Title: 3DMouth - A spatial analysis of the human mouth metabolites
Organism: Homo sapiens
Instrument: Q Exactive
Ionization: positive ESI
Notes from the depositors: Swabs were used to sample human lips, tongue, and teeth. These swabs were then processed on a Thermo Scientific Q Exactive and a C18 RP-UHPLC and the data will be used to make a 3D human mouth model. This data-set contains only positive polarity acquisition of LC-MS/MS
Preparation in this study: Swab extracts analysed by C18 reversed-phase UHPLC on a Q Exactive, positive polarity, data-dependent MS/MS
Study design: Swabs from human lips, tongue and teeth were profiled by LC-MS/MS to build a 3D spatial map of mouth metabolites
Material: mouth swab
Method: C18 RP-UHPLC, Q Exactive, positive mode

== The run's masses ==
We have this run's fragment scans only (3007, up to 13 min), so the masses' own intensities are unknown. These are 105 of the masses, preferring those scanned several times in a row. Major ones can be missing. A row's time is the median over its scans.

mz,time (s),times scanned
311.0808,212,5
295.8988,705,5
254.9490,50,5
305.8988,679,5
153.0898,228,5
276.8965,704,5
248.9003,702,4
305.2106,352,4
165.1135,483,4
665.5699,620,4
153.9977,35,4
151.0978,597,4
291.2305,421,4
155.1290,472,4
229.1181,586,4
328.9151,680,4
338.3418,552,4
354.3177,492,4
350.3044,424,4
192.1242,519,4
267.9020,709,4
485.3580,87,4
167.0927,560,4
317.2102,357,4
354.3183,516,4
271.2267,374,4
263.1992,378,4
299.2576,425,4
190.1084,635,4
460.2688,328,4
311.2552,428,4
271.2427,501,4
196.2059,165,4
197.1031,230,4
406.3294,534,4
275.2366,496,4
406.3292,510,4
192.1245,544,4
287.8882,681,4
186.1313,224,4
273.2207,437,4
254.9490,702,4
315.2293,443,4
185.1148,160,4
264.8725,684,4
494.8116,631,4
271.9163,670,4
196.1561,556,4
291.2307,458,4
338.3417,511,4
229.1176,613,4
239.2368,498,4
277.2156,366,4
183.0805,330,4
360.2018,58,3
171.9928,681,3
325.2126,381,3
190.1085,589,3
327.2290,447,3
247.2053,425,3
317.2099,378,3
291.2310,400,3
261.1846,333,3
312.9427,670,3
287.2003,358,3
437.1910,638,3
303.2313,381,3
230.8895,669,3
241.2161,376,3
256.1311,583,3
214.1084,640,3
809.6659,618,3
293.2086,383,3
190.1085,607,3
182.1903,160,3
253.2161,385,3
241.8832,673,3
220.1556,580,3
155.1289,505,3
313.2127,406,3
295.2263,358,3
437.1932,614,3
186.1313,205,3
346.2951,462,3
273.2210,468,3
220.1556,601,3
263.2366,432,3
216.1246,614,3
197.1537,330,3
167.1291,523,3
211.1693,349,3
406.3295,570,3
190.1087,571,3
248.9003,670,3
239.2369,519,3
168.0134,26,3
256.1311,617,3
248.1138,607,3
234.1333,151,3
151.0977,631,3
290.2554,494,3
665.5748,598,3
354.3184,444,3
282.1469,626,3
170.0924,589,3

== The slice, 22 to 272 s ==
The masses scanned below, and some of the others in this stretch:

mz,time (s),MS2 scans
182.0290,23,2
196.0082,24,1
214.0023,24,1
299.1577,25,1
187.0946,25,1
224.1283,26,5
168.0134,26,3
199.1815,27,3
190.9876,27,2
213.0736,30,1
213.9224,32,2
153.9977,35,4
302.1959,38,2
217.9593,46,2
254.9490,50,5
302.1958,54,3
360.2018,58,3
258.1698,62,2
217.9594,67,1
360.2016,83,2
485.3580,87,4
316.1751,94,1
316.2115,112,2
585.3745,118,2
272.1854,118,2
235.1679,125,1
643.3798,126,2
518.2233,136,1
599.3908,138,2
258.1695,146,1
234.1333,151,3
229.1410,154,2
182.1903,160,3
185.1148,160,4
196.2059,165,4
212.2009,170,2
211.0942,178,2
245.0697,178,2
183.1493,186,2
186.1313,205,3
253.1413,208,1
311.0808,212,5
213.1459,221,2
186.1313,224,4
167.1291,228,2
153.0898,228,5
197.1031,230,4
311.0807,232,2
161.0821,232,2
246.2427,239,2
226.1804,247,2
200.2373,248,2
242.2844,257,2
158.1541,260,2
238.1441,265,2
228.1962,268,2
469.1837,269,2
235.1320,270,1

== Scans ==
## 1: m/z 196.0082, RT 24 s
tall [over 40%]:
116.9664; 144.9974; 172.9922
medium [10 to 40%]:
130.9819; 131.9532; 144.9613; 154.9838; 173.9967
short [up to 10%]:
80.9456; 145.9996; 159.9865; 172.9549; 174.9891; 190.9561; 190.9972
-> Reads as inorganic or metal-containing ion. (p = 0.80)

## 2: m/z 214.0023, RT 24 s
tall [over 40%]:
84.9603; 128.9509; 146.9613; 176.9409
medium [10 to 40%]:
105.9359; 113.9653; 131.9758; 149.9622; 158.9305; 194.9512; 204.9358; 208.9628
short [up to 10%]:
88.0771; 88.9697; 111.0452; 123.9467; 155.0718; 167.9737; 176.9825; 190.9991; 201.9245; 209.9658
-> Reads as inorganic or metal-containing ion. (p = 0.80)

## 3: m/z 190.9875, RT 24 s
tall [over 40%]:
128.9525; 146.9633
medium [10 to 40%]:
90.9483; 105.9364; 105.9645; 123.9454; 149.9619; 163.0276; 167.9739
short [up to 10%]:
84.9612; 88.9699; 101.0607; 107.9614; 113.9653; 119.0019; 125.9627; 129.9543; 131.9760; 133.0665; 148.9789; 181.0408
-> Reads as inorganic or metal-containing ion. (p = 0.80)

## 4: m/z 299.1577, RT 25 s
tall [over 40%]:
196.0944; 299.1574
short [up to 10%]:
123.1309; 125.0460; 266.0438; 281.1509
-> Ion C12H24N2NaO5+, likely [M+Na]+ of C12H24N2O5; structure open. (p = 0.86). Class: Oxazinanes. This ion alone may not settle the call.
Peak formulas, by exact mass:
- 299.1574 precursor
- 196.0944 C8H15NNaO3+

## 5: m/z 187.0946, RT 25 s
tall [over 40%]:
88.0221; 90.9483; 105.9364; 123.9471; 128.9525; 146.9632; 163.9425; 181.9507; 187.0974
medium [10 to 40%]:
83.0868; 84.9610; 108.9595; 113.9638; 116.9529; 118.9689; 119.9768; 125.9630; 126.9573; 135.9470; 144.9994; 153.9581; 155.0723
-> Reads as inorganic or metal-containing ion. (p = 0.80)

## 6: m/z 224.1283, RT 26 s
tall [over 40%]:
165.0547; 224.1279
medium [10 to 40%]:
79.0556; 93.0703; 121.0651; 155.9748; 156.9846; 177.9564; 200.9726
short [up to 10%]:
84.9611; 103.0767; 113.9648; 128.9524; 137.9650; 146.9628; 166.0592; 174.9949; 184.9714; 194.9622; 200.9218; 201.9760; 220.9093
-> Ion formula C12H18NO3+; adduct and structure open. A better scan would help confirm this.

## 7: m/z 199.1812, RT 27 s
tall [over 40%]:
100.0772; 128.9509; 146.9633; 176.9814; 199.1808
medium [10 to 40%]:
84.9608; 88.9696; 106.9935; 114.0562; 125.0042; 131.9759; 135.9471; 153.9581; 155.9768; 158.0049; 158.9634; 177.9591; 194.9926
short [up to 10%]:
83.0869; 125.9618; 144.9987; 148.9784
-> Tentative composition C11H23N2O+. This spectrum alone may not be enough to confirm it. Some main peaks are unassigned, so the spectrum may be mixed.

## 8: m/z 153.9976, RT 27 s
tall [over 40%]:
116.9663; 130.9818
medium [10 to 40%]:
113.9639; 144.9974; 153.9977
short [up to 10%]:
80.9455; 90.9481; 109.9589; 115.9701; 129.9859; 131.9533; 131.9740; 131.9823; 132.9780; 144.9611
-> Reads as inorganic or metal-containing ion. (p = 0.80)

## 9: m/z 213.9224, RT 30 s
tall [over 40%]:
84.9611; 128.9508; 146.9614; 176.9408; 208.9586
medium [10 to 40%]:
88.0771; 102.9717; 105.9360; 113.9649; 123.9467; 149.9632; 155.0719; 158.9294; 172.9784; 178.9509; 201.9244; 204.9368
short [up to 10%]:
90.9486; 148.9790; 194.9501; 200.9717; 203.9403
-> Likely iron adduct ion: FeC5H3N2O2Cl+. (p = 0.82)

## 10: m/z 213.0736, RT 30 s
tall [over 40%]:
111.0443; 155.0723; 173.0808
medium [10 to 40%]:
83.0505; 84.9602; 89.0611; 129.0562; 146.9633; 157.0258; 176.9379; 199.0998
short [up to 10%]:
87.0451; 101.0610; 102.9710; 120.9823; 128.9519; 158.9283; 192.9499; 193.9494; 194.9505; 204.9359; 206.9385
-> Tentative composition C8H14NaO5+. This spectrum alone may not be enough to confirm it. Some main peaks are unassigned, so the spectrum may be mixed.

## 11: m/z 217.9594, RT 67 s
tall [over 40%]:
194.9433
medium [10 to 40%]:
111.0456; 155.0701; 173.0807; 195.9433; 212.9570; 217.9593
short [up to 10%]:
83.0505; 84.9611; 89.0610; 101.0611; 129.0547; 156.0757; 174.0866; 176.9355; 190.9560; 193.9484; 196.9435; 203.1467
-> Reads as inorganic or metal-containing ion. A better scan would help confirm this. (p = 0.78)

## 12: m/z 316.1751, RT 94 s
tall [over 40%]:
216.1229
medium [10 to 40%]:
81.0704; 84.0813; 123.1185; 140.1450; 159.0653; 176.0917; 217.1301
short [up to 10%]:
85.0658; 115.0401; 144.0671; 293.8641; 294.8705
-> Fragments with one fitting formula: 85.0658 C5H9O+, 84.0813 C5H10N+, 81.0704 C6H9+. Formula: undetermined. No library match.

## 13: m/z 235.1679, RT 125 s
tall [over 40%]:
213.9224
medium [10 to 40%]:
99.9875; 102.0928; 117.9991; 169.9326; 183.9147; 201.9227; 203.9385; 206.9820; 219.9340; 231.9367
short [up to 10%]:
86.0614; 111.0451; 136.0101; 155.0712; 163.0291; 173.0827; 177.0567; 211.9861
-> Tentative composition C15H23O2+. This spectrum alone may not be enough to confirm it. Some main peaks are unassigned, so the spectrum may be mixed.

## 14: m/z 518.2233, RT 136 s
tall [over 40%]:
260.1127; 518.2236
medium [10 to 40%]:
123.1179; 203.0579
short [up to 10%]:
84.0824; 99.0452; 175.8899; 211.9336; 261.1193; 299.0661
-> Fragments with one fitting formula: 123.1179 C9H15+, 99.0452 C5H7O2+. Ranked ion formulas (unconfirmed): C24H40NO7S2+, score 0.46. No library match.

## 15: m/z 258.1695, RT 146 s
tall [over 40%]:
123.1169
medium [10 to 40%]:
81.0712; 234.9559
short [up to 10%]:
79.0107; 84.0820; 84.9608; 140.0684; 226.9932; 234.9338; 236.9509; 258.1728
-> Ion C13H24NO4+, likely [M+NH4]+ of C13H20O4; structure open. A better scan would help confirm this. (p = 0.75).
Peak formulas, by exact mass:
- 258.1728 precursor
- 123.1169 C9H15+

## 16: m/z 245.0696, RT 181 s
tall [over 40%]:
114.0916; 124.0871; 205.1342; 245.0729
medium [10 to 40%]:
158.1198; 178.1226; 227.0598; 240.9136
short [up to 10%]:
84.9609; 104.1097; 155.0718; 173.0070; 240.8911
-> Neutral losses: H2O to 227.0598. Fragments with one fitting formula: 124.0871 C6H10N3+. Formula: undetermined. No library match.

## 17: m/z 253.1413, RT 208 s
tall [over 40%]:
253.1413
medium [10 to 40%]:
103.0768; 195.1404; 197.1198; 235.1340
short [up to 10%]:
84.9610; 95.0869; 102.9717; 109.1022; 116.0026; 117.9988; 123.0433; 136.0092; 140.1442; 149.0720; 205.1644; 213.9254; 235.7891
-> Fragments with one fitting formula: 109.1022 C8H13+. Formula: undetermined. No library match.

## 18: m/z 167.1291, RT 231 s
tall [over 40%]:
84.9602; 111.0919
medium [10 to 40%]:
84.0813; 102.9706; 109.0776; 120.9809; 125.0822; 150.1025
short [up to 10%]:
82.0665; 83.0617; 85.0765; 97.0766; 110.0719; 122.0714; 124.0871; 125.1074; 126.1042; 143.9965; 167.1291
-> Tentative composition C8H15N4+. Some main peaks are unassigned, so the spectrum may be mixed.

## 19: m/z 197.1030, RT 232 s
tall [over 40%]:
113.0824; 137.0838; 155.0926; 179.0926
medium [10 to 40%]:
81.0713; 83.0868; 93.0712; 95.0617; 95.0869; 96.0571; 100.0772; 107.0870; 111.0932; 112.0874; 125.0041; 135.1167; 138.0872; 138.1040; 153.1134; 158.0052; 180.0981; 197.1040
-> Ion C8H13N4O2+, likely [M+H]+ of C8H12N4O2; structure open. A better scan would help confirm this. (p = 0.78).
Peak formulas, by exact mass:
- 197.1040 precursor
- 179.0926 C8H11N4O+ (H2O lost)
- 155.0926 C6H11N4O+ (C2H2O lost)
- 153.1134 C7H13N4+ (CO2 lost)
- 138.1040 C7H12N3+ (CHNO2 lost)
- 113.0824 C4H9N4+ (C4H4O2 lost)
- 112.0874 C5H10N3+ (C3H3NO2 lost)
- 83.0868 C6H11+

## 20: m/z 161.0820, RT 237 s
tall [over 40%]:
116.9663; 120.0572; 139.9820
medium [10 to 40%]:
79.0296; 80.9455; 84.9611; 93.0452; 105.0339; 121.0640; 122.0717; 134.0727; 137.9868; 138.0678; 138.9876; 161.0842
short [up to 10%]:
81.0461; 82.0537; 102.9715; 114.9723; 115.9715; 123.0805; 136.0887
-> Ion formula C8H9N4+; adduct and structure open. Some main peaks are unassigned, so the spectrum may be mixed.

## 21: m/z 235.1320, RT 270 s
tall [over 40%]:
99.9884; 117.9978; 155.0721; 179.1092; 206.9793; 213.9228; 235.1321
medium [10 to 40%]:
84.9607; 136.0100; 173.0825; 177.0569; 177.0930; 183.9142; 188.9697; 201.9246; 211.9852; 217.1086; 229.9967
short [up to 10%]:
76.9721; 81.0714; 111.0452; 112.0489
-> Fragments with one fitting formula: 111.0452 C6H7O2+. Formula: undetermined. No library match.

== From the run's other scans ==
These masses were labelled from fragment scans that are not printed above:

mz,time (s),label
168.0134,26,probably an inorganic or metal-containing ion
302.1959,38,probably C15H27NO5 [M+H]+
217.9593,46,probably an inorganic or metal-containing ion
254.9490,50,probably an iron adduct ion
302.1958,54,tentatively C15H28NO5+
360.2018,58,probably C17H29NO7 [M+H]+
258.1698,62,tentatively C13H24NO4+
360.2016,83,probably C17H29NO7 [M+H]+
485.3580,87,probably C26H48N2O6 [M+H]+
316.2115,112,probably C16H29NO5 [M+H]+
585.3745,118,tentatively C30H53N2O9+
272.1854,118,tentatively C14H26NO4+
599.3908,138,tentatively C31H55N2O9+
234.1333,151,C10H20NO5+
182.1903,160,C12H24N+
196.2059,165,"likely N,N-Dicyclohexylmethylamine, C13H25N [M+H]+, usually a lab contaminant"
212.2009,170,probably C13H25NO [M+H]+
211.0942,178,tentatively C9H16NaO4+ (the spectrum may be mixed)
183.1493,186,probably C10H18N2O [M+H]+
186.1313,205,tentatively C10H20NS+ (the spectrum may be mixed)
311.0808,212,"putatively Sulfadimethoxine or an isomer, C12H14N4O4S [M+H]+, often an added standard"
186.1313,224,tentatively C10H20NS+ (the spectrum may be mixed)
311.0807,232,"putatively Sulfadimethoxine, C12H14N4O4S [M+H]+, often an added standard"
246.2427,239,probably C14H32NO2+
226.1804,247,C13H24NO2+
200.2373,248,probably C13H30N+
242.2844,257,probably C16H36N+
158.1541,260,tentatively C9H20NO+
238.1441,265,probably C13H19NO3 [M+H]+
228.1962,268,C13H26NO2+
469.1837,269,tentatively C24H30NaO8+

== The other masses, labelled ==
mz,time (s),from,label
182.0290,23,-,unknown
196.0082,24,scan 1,probably an inorganic or metal-containing ion
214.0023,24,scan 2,probably an inorganic or metal-containing ion
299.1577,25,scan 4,probably C12H24N2O5 [M+Na]+
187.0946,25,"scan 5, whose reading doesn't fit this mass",unknown
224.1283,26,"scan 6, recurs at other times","probably C12H18NO3+ (perhaps background, or a peak's tail)"
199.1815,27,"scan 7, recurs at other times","tentatively C11H23N2O+ (the spectrum may be mixed) (perhaps background, or a peak's tail)"
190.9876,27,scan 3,probably an inorganic or metal-containing ion
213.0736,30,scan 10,tentatively C8H14NaO5+ (the spectrum may be mixed)
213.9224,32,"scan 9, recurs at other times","probably an iron adduct ion (perhaps background, or a peak's tail)"
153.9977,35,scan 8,probably an inorganic or metal-containing ion
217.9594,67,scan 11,probably an inorganic or metal-containing ion
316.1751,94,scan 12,unknown
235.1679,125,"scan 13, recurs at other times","tentatively C15H23O2+ (the spectrum may be mixed) (perhaps background, or a peak's tail)"
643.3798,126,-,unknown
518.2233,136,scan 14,unknown
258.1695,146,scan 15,probably C13H20O4 [M+NH4]+
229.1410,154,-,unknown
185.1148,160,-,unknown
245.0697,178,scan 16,unknown
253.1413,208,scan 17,unknown
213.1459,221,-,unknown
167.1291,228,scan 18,tentatively C8H15N4+ (the spectrum may be mixed)
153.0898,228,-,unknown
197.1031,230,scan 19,probably C8H12N4O2 [M+H]+
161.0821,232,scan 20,probably C8H9N4+ (the spectrum may be mixed)
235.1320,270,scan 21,unknown